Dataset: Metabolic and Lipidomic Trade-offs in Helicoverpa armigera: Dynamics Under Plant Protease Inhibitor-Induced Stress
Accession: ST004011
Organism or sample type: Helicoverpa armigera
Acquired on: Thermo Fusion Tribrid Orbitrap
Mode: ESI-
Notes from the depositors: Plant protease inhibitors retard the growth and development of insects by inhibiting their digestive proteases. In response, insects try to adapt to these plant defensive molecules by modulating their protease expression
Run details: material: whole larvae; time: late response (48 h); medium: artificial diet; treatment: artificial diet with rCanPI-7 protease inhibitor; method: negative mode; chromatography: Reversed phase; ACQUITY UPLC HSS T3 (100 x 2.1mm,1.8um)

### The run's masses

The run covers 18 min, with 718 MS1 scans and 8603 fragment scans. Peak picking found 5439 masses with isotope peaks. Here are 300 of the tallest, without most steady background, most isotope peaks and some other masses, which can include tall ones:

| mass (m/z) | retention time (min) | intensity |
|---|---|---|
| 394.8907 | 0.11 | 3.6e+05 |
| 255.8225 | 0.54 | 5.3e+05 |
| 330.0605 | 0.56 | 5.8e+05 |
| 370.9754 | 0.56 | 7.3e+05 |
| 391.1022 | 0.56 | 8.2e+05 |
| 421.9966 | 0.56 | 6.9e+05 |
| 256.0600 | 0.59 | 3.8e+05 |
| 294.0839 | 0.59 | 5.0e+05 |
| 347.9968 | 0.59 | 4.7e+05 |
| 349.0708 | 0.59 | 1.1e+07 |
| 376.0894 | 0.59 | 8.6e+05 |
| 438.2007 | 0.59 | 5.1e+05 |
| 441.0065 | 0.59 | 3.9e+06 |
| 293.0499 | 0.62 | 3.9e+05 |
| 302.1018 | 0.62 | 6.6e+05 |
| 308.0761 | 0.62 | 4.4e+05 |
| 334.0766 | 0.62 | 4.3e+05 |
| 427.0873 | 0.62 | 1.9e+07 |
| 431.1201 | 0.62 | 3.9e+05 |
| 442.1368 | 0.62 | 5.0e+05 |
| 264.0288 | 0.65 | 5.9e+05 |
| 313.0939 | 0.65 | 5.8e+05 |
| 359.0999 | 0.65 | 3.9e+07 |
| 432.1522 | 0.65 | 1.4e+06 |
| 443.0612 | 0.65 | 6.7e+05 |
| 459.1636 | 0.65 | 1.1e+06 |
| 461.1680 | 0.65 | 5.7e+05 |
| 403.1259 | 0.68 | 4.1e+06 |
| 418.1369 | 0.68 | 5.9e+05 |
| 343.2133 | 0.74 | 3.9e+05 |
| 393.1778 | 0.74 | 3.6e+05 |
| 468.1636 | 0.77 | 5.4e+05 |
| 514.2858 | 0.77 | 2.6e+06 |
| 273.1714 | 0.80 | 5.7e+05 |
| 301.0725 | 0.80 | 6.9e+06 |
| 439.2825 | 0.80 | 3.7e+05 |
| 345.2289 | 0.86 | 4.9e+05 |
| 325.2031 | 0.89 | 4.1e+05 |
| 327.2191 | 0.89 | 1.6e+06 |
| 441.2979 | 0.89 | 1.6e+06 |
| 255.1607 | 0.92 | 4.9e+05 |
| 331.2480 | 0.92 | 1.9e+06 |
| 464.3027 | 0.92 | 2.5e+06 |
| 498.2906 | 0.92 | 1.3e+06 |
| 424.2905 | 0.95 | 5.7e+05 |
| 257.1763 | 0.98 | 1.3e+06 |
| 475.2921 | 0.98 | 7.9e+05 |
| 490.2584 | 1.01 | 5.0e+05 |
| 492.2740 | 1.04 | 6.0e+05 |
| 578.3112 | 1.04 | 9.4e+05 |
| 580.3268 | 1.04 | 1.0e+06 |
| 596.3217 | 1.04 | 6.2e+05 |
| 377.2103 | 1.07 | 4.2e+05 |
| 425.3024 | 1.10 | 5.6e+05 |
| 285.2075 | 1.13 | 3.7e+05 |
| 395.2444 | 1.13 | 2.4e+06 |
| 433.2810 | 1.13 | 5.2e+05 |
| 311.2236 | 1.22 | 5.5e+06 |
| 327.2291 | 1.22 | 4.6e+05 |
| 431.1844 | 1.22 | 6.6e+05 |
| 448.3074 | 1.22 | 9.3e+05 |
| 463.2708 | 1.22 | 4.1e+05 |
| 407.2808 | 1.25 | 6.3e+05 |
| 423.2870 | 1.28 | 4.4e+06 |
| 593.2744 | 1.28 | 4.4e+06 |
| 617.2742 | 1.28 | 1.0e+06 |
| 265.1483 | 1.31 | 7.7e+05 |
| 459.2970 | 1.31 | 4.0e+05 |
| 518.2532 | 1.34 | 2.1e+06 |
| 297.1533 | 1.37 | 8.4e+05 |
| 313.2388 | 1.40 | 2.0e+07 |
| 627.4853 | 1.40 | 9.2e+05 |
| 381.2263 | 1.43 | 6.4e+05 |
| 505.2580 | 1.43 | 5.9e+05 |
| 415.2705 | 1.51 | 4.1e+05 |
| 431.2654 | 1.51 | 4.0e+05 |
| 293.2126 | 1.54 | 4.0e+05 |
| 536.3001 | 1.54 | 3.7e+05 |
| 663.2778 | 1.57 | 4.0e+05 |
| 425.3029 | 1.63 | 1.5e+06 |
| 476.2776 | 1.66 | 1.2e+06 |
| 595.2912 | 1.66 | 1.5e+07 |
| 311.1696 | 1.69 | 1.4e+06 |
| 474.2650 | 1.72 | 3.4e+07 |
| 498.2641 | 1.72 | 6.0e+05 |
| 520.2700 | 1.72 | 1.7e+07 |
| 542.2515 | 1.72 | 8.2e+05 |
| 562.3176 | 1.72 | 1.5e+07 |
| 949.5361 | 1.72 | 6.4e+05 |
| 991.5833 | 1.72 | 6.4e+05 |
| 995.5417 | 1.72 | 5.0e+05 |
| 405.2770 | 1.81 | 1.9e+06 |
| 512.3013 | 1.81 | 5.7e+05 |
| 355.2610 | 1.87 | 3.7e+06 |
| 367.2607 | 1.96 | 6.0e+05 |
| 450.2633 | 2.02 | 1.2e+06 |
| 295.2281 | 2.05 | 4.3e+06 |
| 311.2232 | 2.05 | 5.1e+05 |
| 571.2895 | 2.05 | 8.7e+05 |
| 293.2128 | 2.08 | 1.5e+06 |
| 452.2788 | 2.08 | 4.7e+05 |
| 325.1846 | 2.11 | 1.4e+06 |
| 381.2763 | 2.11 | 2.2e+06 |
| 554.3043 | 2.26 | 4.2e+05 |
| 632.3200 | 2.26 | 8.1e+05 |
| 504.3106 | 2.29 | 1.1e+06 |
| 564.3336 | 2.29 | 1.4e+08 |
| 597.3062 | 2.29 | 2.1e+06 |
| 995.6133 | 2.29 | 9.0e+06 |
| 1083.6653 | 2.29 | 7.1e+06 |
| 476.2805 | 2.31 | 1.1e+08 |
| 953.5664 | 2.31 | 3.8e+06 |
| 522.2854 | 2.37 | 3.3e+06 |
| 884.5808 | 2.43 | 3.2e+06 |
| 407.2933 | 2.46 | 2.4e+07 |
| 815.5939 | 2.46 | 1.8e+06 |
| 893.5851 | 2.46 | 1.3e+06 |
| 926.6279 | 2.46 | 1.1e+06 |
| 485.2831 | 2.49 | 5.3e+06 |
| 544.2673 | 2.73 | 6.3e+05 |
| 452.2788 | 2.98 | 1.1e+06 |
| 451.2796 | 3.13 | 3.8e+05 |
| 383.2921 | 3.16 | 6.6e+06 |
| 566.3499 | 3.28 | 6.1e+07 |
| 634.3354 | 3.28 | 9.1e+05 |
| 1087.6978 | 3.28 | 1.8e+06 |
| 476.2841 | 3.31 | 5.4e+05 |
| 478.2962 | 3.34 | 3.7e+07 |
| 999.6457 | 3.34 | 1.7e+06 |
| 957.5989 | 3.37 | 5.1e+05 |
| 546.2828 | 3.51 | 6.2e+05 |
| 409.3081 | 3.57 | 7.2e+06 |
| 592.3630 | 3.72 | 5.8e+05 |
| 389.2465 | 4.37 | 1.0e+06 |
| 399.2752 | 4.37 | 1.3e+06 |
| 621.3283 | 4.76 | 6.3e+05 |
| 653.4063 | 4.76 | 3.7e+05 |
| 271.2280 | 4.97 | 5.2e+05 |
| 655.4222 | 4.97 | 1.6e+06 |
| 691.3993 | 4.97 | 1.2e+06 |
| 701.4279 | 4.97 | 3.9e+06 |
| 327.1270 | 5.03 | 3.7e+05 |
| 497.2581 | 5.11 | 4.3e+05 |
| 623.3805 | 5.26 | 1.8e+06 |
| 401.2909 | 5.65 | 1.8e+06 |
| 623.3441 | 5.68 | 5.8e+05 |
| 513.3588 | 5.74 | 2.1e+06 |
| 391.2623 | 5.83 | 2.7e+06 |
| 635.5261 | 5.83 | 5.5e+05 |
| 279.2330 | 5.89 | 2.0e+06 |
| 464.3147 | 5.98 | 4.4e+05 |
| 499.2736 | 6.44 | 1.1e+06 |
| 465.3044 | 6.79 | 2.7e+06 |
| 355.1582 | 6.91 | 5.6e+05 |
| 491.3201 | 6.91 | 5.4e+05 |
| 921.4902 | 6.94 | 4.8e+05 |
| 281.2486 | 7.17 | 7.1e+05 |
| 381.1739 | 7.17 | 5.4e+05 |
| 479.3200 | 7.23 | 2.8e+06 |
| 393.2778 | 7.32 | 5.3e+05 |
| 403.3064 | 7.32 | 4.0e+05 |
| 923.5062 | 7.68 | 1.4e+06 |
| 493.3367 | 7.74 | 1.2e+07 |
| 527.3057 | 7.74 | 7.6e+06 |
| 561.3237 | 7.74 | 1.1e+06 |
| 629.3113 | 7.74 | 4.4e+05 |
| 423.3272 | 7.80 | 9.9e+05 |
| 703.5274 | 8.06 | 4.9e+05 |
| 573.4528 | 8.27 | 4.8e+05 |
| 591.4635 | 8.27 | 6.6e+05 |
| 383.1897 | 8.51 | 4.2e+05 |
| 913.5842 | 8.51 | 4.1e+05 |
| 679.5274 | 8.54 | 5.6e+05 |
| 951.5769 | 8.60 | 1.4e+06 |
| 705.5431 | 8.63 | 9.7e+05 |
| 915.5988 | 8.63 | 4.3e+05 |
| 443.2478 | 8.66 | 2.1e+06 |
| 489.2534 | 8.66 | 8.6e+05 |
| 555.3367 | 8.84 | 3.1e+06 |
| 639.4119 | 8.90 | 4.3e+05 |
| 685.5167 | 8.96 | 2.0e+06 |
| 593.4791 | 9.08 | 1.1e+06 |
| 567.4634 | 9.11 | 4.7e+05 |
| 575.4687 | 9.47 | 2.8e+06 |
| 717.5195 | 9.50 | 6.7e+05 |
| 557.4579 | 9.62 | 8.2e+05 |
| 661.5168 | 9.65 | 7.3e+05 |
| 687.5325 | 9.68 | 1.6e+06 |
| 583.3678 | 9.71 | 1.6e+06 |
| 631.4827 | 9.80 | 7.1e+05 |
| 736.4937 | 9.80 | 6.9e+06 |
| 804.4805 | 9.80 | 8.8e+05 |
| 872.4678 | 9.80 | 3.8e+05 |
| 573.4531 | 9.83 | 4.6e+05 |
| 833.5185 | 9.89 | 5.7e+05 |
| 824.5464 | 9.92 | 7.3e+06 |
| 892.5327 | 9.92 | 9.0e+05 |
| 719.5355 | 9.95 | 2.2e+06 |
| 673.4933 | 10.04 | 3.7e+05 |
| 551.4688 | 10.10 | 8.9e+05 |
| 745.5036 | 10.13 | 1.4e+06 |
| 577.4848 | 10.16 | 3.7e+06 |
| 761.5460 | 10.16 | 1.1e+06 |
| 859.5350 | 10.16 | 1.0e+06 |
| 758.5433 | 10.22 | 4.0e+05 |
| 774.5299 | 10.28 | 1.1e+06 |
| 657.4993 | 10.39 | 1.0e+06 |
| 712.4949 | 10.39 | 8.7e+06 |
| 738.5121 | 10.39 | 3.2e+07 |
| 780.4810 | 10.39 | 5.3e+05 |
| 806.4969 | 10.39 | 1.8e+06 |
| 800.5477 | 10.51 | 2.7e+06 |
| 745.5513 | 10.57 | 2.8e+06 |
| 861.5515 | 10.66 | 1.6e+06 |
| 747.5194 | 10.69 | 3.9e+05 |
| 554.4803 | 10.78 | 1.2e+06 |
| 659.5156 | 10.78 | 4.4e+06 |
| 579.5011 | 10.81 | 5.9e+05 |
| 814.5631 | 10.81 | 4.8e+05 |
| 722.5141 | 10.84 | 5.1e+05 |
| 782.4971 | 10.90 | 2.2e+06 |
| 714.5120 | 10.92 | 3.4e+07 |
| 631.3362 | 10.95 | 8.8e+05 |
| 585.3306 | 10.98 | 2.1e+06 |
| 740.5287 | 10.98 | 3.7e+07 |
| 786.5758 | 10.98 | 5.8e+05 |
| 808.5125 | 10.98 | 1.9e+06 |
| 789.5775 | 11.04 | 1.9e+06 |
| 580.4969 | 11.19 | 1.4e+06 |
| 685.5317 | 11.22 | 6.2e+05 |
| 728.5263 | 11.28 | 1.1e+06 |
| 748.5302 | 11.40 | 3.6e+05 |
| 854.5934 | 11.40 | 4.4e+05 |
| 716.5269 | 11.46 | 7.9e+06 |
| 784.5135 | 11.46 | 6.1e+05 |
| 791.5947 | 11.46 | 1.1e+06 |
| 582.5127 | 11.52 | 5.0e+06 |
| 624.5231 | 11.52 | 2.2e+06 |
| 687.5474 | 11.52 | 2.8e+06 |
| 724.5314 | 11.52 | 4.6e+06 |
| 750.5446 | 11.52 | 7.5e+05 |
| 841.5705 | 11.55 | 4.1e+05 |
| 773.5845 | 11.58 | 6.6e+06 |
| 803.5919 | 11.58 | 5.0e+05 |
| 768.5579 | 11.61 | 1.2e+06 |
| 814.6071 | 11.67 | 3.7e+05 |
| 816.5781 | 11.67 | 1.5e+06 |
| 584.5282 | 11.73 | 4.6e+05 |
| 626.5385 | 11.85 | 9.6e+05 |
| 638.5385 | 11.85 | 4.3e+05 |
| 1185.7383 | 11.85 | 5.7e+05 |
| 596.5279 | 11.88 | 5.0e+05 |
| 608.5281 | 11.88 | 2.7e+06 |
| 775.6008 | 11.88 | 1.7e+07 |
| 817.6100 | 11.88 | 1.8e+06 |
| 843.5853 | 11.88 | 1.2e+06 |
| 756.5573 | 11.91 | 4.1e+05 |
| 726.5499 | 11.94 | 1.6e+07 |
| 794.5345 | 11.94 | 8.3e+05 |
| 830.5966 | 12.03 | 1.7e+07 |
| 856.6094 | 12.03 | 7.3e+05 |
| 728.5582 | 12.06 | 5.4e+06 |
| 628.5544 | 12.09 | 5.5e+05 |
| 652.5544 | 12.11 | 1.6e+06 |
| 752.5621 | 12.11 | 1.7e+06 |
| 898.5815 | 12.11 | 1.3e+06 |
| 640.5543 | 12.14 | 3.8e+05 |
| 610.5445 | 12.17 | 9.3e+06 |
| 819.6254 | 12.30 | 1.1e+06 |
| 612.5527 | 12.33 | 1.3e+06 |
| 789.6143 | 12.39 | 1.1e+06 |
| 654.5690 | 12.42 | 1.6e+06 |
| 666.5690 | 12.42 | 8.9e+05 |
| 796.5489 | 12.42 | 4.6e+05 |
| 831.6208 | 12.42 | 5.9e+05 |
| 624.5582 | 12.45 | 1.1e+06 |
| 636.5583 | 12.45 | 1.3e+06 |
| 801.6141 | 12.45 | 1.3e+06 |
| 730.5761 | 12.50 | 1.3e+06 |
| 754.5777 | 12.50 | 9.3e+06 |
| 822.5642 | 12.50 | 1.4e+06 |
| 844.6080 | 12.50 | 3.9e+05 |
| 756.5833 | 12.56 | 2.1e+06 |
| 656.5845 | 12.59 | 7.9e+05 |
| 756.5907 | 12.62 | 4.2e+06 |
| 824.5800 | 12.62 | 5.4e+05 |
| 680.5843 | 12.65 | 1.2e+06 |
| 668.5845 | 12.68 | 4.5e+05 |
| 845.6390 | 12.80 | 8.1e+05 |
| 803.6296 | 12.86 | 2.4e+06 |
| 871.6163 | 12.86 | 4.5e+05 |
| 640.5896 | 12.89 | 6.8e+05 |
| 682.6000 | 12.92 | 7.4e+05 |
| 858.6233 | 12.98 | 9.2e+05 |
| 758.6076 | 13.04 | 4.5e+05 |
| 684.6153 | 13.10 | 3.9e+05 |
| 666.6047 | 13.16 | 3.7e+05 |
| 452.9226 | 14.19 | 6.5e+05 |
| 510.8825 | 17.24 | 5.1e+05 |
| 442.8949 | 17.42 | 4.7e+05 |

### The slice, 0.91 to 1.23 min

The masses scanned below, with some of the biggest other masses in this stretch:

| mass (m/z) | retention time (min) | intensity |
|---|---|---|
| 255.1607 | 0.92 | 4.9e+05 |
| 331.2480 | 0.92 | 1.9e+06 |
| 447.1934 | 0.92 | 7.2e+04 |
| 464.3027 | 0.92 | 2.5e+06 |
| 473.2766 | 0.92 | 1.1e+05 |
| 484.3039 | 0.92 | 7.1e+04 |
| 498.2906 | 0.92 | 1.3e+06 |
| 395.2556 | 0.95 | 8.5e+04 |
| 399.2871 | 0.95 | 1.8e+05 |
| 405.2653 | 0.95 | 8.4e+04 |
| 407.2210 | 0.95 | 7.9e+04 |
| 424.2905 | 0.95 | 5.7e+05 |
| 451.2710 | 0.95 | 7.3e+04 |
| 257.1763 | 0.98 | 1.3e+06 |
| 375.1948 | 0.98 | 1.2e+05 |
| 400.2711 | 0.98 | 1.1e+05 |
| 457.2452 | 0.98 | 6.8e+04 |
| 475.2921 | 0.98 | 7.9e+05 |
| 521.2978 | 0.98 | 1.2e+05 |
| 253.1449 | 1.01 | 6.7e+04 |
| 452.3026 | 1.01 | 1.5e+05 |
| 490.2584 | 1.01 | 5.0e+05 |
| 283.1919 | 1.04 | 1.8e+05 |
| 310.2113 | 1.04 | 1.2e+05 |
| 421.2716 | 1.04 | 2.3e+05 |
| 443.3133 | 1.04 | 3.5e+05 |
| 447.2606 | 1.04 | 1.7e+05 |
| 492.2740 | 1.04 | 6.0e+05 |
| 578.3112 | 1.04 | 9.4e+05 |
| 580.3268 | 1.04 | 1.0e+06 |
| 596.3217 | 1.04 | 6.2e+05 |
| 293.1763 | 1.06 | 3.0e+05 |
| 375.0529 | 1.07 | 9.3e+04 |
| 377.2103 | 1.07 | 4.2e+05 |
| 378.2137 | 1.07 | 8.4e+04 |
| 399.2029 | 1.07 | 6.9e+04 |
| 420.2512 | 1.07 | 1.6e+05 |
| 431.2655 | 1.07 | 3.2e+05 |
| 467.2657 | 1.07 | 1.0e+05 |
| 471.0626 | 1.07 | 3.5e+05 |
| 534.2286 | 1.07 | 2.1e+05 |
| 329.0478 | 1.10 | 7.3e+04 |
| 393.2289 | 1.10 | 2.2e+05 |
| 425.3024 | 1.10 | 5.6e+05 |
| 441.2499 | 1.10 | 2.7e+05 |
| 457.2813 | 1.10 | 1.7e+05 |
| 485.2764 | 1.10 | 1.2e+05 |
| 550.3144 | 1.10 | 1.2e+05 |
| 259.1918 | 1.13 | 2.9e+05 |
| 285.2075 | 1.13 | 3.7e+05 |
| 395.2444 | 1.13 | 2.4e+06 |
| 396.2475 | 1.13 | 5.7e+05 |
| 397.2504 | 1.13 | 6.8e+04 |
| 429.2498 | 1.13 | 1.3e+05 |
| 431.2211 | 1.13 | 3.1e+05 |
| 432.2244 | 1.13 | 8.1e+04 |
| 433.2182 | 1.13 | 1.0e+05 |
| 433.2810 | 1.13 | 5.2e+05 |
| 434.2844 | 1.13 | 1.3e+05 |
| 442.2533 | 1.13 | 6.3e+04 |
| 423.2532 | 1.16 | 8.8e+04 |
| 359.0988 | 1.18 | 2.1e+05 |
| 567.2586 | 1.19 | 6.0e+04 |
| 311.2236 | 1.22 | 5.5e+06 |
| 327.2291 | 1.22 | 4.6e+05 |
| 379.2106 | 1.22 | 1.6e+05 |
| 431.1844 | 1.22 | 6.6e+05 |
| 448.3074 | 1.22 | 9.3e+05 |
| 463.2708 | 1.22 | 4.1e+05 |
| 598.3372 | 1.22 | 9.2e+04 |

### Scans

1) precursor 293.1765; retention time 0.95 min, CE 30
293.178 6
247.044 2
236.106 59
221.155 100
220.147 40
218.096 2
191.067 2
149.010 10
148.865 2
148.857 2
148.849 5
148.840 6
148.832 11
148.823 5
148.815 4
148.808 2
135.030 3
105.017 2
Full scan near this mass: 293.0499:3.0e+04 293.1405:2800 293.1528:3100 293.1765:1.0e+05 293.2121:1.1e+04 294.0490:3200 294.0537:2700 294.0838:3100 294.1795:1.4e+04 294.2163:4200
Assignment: Likely formula C17H26O4 ([M-H]-, ion C17H25O4-). This scan alone may not settle the call. Estimated probability 0.92.
Ranked candidates for C17H26O4 [M-H]-:
  33% CC(C)(C)C1=CC(O)(CCC(=O)O)C=C(C(C)(C)C)C1=O
  4% CCOC(=O)C1=CC(O)(C(C)(C)C)C(=O)C(C(C)(C)C)=C1
  4% (3,5-ditert-butyl-4-hydroxyphenyl) 3-hydroxypropanoate, CC(C)(C)c1cc(OC(=O)CCO)cc(C(C)(C)C)c1O
  59% other
Peaks:
  220.147: C14H20O2-•
  221.155: C14H21O2-
  236.106: C13H16O4-•
  293.178: C17H25O4- precursor

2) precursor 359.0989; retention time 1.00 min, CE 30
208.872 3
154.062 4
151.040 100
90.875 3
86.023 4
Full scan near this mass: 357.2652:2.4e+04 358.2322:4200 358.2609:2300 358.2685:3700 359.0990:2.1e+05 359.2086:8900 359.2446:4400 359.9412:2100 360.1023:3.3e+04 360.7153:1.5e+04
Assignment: Tentative composition C15H19O10-. Estimated probability 0.83.
Ranked candidates for C14H18O8 [M+HCOO]-:
  14% COC(=O)c1ccc(OC2OC(CO)C(O)C(O)C2O)cc1
  3% COC(=O)c1ccccc1OC1OC(CO)C(O)C(O)C1O
  83% other
Peaks:
  151.040: C8H7O3-

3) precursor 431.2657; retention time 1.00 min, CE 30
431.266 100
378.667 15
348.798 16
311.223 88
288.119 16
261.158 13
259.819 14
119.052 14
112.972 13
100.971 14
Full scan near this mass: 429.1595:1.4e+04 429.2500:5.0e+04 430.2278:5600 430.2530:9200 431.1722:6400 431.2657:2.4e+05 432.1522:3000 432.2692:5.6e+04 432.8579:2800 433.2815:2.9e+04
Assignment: Tentative composition C22H39O8-.

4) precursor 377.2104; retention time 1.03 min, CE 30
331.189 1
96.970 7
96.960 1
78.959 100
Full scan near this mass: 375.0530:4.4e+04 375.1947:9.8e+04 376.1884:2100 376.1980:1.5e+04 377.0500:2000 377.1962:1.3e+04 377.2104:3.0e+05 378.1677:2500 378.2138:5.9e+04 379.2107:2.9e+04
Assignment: Likely formula C18H35O6P ([M-H]-, ion C18H34O6P-). Estimated probability 0.98.
Ranked candidates for C18H35O6P [M-H]-:
  10% 12-phosphonooxy-(9E)-octadecenoate, CCCCCCC(CC=CCCCCCCCC(=O)O)OP(=O)(O)O
  9% phosphono (Z,12R)-12-hydroxyoctadec-9-enoate, CCCCCCC(O)CC=CCCCCCCCC(=O)OP(=O)(O)O
  81% other
Peaks:
  78.959: O3P-
  96.970: H2O4P-

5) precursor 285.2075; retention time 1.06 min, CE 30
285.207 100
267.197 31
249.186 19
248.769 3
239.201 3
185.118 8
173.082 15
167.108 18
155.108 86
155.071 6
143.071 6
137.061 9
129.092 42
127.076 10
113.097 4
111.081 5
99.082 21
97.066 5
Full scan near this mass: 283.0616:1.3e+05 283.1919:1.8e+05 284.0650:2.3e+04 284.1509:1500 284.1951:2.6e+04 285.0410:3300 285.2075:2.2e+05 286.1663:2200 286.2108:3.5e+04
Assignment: A weak lead: FA 16:1;O2, C16H30O4, [M-H]-. Estimated probability 0.51.
Peaks:
  97.066: C6H9O-
  99.082: C6H11O-
  111.081: C7H11O-
  113.097: C7H13O-
  127.076: C7H11O2-
  129.092: C7H13O2-
  137.061: C8H9O2-
  143.071: C7H11O3-
  155.071: C8H11O3-
  155.108: C9H15O2-
  167.108: C10H15O2-
  173.082: C8H13O4-
  185.118: C10H17O3-
  239.201: C15H27O2-
  249.186: C16H25O2-
  267.197: C16H27O3-
  285.207: C16H29O4- precursor

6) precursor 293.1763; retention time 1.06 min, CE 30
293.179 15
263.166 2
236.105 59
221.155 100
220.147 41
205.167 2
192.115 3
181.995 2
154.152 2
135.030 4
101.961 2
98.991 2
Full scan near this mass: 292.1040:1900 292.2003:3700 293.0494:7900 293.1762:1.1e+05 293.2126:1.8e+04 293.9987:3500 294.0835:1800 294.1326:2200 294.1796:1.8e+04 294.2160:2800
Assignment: [M-H]- of C17H26O4; a weak lead is CC(C)(C)C1=CC(O)(CCC(=O)O)C=C(C(C)(C)C)C1=O or something close to it. Estimated probability 0.52. Class: Prenol lipids.
Ranked candidates for C17H26O4 [M-H]-:
  34% CC(C)(C)C1=CC(O)(CCC(=O)O)C=C(C(C)(C)C)C1=O
  10% 2-(3,5-ditert-butyl-4-hydroxyphenoxy)propanoic acid, CC(Oc1cc(C(C)(C)C)c(O)c(C(C)(C)C)c1)C(=O)O
  56% other
Peaks:
  220.147: C14H20O2-•
  221.155: C14H21O2-
  236.105: C13H16O4-•
  293.179: C17H25O4- precursor

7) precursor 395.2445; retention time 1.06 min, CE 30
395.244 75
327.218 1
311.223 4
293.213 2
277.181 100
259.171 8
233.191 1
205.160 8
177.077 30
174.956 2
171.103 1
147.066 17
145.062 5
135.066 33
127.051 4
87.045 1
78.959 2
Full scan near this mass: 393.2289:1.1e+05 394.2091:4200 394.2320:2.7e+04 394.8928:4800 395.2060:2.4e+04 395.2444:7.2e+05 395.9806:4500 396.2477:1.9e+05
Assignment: Tentatively CC(C)(C)c1cc(CCC(=O)OCC(CO)(CO)CO)cc(C(C)(C)C)c1O (C22H36O6, [M-H]-). Estimated probability 0.68.
Ranked candidates for C22H36O6 [M-H]-:
  68% CC(C)(C)c1cc(CCC(=O)OCC(CO)(CO)CO)cc(C(C)(C)C)c1O
  32% other
Peaks:
  135.066: C5H11O4-
  147.066: C6H11O4-
  177.077: C7H13O5-
  205.160: C14H21O-
  259.171: C17H23O2-
  277.181: C17H25O3-
  311.223: C18H31O4-
  395.244: C22H35O6- precursor

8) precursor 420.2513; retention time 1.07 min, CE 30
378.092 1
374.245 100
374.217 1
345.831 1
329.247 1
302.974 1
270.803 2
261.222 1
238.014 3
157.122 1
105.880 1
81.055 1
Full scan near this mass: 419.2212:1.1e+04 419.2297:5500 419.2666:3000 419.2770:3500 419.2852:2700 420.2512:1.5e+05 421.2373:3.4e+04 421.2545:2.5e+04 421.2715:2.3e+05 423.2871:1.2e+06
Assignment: Ion formula C22H34N3O5-; adduct and structure open. Estimated probability 0.98.
Peaks:
  374.245: C21H32N3O3-

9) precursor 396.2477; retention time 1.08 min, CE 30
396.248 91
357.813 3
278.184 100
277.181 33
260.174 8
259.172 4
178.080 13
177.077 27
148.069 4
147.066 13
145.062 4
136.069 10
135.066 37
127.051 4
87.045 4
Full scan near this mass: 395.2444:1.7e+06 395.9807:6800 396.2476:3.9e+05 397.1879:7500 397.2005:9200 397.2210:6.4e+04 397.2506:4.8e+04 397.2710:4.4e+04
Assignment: Tentative composition C22H35O6-. The selected precursor is its M+1 isotope peak.

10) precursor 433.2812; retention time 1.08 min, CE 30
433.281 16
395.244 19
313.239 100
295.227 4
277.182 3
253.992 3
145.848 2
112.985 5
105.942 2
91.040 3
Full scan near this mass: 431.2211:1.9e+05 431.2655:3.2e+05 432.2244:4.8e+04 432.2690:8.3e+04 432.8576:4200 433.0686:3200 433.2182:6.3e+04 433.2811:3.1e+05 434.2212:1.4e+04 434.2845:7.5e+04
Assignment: A weak lead: MG 18:1;O2, C21H40O6, [M+HCOO]-. Estimated probability 0.66.
Peaks:
  295.227: C18H31O3-
  313.239: C18H33O4-
  433.281: C22H41O8- precursor

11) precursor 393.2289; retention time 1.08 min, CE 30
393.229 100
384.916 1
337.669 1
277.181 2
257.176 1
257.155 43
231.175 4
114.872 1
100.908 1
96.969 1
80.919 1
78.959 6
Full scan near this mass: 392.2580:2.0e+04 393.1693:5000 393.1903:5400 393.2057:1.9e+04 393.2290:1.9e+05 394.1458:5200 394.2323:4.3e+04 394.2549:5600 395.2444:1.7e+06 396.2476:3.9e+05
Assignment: Tentative composition C22H33O6-. Estimated probability 0.52.
Peaks:
  231.175: C16H23O-
  257.155: C17H21O2-
  393.229: C22H33O6- precursor

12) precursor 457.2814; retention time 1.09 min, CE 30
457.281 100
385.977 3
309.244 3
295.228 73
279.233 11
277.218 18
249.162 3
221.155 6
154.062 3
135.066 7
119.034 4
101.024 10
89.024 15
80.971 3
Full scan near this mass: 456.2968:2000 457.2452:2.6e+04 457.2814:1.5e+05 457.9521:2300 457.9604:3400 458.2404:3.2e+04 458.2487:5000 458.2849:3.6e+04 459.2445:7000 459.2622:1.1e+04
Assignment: Likely formula C24H42O8 ([M-H]-, ion C24H41O8-). Estimated probability 0.97.
Ranked candidates for C24H42O8 [M-H]-:
  19% O=C(O)CCCCCCCC=CCC=CCCCCCOC1OC(CO)C(O)C(O)C1O
  4% CC(CCCC=CCC=CCCCCCCCC(=O)O)OC1OC(CO)C(O)C(O)C1O (in silico)
  3% CCCCCC(C=CC=CCCCCCCCC(=O)O)OC1OC(CO)C(O)C(O)C1O (in silico)
  74% other
Peaks:
  89.024: C3H5O3-
  101.024: C4H5O3-
  119.034: C4H7O4-
  135.066: C5H11O4-
  221.155: C14H21O2-
  277.218: C18H29O2-
  279.233: C18H31O2-
  295.228: C18H31O3-
  457.281: C24H41O8- precursor

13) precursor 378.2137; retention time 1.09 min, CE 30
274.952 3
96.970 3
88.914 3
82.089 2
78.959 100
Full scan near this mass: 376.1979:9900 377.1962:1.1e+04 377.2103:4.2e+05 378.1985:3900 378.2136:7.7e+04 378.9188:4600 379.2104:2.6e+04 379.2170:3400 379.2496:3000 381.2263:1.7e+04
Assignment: Tentative composition C18H34O6P-. The selected precursor is its M+1 isotope peak. Estimated probability 0.79.

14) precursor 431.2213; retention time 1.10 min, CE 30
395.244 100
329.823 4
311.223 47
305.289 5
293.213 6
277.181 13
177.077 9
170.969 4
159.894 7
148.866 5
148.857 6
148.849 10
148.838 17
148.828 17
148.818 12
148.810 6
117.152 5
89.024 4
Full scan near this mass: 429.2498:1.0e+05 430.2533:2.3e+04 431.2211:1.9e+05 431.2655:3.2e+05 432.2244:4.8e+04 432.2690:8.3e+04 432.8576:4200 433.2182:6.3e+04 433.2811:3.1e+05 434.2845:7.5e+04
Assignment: Comes out with scan 7, and the two masses fit one molecule, C22H36O6, as [M-H]- there and [M+Cl]- here. Tentatively CC(C)(C)c1cc(CCC(=O)OCC(CO)(CO)CO)cc(C(C)(C)C)c1O (C22H36O6, [M+Cl]-). This ion alone may not settle the call. Estimated probability 0.62. The spectrum may be mixed.
Peaks:
  89.024: C3H5O3-
  170.969: C3H4ClO6-
  177.077: C7H13O5-
  277.181: C17H25O3-
  293.213: C18H29O3-
  311.223: C18H31O4-
  395.244: C22H35O6-

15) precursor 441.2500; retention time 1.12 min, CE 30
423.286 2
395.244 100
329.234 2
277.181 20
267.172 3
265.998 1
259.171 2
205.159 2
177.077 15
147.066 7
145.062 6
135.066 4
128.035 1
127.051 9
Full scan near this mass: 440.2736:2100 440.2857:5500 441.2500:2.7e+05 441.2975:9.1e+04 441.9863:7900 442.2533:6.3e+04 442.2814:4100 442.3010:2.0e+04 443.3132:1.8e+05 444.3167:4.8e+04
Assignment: Comes out with scan 7, and the two masses fit one molecule, C22H36O6, as [M-H]- there and [M+HCOO]- here. The ion is then C23H37O8-.
Peaks:
  147.066: C6H11O4-
  177.077: C7H13O5-
  277.181: C17H25O3-
  395.244: C22H35O6-

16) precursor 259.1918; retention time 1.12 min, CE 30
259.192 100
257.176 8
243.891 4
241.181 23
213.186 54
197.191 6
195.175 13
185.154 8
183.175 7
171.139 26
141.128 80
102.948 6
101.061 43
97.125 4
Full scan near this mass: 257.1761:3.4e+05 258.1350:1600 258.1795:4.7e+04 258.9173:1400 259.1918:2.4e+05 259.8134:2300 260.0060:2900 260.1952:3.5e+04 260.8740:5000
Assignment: Ion formula C14H27O4-; adduct and structure open. Estimated probability 1.00. Class: Fatty Acyls.
Peaks:
  101.061: C5H9O2-
  141.128: C9H17O-
  171.139: C10H19O2-
  183.175: C12H23O-
  185.154: C11H21O2-
  195.175: C13H23O-
  197.191: C13H25O-
  213.186: C13H25O2-
  241.181: C14H25O3-
  259.192: C14H27O4- precursor

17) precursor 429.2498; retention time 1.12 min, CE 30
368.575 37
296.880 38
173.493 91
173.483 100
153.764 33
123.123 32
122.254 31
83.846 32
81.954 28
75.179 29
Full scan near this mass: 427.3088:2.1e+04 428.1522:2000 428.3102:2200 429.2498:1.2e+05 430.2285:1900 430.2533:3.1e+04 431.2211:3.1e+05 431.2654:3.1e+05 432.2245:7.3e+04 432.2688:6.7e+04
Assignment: Tentative composition C22H37O8-. This scan alone may not settle the call. Some main peaks are unassigned, so the spectrum may be mixed.

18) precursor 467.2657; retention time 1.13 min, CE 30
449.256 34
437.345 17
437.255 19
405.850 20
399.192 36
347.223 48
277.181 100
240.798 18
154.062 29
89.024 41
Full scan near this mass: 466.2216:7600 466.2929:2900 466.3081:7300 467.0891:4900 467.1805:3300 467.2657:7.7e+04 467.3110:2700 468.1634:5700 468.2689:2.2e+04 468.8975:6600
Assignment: Tentative composition C25H39O8-. Estimated probability 0.68.
Peaks:
  89.024: C3H5O3-
  277.181: C17H25O3-
  347.223: C21H31O4-
  437.255: C24H37O7-
  449.256: C25H37O7-

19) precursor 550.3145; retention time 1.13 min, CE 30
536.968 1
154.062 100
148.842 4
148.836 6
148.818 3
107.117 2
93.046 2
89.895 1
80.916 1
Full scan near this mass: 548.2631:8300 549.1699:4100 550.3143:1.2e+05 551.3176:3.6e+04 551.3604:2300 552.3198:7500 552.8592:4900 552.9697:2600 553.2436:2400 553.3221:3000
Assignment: Tentative composition C26H49NO9P-. This ion alone may not settle the call.

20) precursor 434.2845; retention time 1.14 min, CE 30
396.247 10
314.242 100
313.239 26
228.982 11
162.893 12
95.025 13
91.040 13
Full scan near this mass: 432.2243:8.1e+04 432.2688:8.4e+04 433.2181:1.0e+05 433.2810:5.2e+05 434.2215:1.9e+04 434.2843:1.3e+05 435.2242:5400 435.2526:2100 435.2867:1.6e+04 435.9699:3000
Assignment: Ion formula C22H41O8-; adduct and structure open. The selected precursor is its M+1 isotope peak.

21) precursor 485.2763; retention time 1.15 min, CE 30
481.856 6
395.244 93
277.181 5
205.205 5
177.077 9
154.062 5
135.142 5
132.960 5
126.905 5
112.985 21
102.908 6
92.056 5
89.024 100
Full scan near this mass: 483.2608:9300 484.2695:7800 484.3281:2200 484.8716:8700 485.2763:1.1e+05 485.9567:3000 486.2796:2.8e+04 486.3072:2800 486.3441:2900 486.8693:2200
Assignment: No confident match or formula.

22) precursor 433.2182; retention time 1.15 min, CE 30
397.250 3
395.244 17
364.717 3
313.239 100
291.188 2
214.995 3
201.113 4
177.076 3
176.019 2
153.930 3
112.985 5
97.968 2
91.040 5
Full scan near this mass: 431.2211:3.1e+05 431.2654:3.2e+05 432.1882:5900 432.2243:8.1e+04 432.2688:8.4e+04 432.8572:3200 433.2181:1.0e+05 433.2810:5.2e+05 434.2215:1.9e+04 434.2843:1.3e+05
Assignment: Tentative composition C22H36ClO6-. The selected precursor is its M+2 isotope peak. Estimated probability 0.60. The spectrum may be mixed.

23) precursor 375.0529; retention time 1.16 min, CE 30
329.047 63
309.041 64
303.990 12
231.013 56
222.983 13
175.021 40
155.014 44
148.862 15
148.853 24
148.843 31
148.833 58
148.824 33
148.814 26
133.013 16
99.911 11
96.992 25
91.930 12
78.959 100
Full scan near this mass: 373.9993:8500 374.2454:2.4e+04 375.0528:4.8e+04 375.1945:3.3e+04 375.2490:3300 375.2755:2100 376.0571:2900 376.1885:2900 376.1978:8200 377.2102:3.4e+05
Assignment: Mass differences fit CH2O2 to 329.047.

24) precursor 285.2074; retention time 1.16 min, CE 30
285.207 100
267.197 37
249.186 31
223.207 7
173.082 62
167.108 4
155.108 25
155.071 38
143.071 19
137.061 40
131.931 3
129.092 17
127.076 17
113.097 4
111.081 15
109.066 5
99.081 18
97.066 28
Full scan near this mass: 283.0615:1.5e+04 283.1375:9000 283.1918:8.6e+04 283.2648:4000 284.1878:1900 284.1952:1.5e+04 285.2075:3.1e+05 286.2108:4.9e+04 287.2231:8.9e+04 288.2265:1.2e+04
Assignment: Likely formula C16H30O4 ([M-H]-, ion C16H29O4-). Estimated probability 1.00. Class: Fatty Acyls.
Peaks:
  97.066: C6H9O-
  99.081: C6H11O-
  109.066: C7H9O-
  111.081: C7H11O-
  113.097: C7H13O-
  127.076: C7H11O2-
  129.092: C7H13O2-
  137.061: C8H9O2-
  143.071: C7H11O3-
  155.071: C8H11O3-
  155.108: C9H15O2-
  167.108: C10H15O2-
  173.082: C8H13O4-
  223.207: C15H27O-
  249.186: C16H25O2-
  267.197: C16H27O3-
  285.207: C16H29O4- precursor

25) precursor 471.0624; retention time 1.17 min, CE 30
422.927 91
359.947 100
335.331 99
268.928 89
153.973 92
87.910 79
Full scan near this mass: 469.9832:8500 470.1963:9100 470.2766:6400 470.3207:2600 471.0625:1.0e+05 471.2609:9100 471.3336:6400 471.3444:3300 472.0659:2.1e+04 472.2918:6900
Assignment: Reads as inorganic or metal-containing ion. Estimated probability 0.65.

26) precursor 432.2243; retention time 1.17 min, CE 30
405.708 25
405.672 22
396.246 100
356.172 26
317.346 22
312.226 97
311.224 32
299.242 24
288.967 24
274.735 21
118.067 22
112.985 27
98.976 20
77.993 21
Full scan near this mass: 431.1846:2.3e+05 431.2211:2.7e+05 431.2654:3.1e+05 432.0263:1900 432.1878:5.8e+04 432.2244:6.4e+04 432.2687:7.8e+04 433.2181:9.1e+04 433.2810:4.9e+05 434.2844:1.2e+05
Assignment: Tentative composition C22H36ClO6-. The selected precursor is its M+1 isotope peak. The spectrum may be mixed.

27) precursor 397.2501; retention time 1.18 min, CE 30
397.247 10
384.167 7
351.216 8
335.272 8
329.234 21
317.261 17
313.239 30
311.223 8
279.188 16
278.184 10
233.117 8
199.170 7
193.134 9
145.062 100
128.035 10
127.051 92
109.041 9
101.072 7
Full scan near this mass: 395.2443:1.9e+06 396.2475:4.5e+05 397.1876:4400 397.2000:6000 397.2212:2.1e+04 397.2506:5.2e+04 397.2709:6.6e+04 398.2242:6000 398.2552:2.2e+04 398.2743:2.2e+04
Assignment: No annotation. The spectrum may be mixed.

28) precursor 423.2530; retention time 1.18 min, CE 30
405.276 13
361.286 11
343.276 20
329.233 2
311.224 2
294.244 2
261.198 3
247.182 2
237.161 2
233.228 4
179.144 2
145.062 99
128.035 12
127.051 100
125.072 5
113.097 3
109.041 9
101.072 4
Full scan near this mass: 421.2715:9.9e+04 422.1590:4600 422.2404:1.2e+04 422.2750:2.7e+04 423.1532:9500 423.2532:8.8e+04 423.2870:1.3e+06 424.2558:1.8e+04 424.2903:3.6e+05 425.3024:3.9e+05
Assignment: Appears at about the same time as scan 10, and together they fit one molecule, C21H40O6, as [M+HCOO]- there and [M+Cl]- here. Going by this scan only: Unassigned. The spectrum may be mixed.

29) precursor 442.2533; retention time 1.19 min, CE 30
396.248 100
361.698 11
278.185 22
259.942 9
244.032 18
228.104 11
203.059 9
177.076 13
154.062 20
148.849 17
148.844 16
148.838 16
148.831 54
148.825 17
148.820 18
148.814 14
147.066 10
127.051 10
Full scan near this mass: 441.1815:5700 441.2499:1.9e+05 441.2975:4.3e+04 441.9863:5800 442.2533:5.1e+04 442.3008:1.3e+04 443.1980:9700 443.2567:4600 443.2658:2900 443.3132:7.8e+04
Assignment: Ion formula C23H37O8-; adduct and structure open. The selected precursor is its M+1 isotope peak.

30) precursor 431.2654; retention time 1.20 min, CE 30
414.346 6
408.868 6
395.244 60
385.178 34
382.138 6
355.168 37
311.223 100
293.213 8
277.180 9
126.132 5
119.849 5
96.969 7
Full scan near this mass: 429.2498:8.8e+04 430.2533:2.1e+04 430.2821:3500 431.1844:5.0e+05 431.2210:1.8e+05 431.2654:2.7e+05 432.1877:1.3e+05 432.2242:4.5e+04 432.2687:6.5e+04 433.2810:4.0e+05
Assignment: Tentative composition C22H39O8-. This scan alone may not settle the call. Estimated probability 0.87. The spectrum may be mixed.
Peaks:
  293.213: C18H29O3-
  311.223: C18H31O4-
  395.244: C22H35O6-

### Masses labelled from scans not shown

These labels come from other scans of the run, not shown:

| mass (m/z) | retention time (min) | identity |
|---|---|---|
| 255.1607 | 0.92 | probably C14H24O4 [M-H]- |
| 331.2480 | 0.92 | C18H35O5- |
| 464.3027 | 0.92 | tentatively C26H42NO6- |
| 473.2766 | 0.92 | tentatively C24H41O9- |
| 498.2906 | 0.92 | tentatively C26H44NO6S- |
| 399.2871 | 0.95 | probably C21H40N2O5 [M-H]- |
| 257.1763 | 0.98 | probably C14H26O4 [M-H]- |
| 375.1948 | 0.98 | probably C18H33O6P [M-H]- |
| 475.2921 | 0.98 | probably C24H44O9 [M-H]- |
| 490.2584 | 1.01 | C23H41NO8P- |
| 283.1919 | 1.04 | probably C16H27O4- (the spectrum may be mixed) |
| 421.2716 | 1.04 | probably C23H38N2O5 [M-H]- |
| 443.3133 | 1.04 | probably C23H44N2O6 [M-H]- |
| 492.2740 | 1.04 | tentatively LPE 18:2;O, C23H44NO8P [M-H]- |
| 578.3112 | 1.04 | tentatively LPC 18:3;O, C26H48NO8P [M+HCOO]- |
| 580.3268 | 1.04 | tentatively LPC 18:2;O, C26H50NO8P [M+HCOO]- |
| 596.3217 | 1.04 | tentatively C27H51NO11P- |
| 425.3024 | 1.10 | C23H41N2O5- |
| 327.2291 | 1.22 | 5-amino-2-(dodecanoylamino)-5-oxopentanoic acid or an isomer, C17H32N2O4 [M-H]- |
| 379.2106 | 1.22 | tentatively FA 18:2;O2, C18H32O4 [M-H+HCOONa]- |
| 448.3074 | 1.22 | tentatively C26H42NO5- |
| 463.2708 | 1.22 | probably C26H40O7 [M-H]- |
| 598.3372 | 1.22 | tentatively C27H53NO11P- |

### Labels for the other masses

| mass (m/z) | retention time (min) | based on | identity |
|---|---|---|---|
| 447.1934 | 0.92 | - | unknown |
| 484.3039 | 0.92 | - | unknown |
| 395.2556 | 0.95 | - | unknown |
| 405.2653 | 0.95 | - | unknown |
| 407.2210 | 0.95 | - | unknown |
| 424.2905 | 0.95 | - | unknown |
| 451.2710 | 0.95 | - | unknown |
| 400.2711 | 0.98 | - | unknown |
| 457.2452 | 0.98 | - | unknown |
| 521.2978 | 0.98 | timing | probably [M+HCOO]- of the molecule that gives 475.2921 (C24H44O9) |
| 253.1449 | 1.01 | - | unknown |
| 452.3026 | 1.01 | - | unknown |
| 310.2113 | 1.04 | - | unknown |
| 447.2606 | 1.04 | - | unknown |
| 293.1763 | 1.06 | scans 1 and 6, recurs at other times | tentatively CC(C)(C)C1=CC(O)(CCC(=O)O)C=C(C(C)(C)C)C1=O or an isomer, C17H26O4 [M-H]-, usually a lab contaminant (perhaps background, or a peak's tail) |
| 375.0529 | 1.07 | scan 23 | unknown |
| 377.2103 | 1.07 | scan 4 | probably C18H35O6P [M-H]- |
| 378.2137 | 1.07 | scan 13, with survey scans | probably an isotope peak of 377.2103 |
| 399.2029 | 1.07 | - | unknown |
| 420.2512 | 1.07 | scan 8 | C22H34N3O5- |
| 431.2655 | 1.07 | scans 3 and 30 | tentatively C22H39O8- |
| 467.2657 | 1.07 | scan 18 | tentatively C25H39O8- |
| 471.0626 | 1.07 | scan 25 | probably an inorganic or metal-containing ion |
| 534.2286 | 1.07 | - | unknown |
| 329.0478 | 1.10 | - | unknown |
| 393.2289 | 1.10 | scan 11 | tentatively C22H33O6- |
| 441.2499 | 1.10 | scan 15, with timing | probably [M+HCOO]- of the molecule that gives 395.2444 (C22H36O6), usually a lab contaminant |
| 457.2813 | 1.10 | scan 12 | probably C24H42O8 [M-H]- |
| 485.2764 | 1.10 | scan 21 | unknown |
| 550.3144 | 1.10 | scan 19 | tentatively C26H49NO9P- |
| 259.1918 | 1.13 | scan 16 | C14H27O4- |
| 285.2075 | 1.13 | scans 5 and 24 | tentatively FA 16:1;O2, C16H30O4 [M-H]- |
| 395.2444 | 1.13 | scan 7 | tentatively CC(C)(C)c1cc(CCC(=O)OCC(CO)(CO)CO)cc(C(C)(C)C)c1O, C22H36O6 [M-H]-, usually a lab contaminant |
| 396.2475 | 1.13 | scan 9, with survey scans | probably an isotope peak of 395.2444 |
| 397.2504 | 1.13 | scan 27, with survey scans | probably an isotope peak of 395.2444 |
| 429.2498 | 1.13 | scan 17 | tentatively C22H37O8- (the spectrum may be mixed) |
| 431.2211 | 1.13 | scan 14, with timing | probably [M+Cl]- of the molecule that gives 395.2444 (C22H36O6), usually a lab contaminant |
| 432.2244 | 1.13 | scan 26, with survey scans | probably an isotope peak of 431.2211 |
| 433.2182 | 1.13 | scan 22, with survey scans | probably an isotope peak of 431.2211 |
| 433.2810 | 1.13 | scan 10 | tentatively MG 18:1;O2, C21H40O6 [M+HCOO]- |
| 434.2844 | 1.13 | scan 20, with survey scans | probably an isotope peak of 433.2810 |
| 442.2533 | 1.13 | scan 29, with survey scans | probably an isotope peak of 441.2499 |
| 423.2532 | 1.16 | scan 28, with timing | probably [M+Cl]- of the molecule that gives 433.2810 (tentatively MG 18:1;O2) |
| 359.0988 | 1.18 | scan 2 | tentatively C15H19O10- |
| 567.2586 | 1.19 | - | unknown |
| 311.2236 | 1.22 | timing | probably [M-H]- of the molecule that gives 379.2106 (tentatively FA 18:2;O2) |
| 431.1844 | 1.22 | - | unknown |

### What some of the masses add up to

- At 0.98 min, 2 masses probably come from one molecule, C24H44O9: 475.2921 [M-H]- and 521.2978 [M+HCOO]-.
- At 1.13 min, 3 masses probably come from one molecule, tentatively CC(C)(C)c1cc(CCC(=O)OCC(CO)(CO)CO)cc(C(C)(C)C)c1O (C22H36O6), usually a lab contaminant: 395.2444 [M-H]-, 441.2499 [M+HCOO]- and 431.2211 [M+Cl]-.
- At 1.13 min, 2 masses probably come from one molecule, tentatively MG 18:1;O2 (C21H40O6): 433.2810 [M+HCOO]- and 423.2532 [M+Cl]-.
- At 1.22 min, 2 masses probably come from one molecule, tentatively FA 18:2;O2 (C18H32O4): 379.2106 [M-H+HCOONa]- and 311.2236 [M-H]-.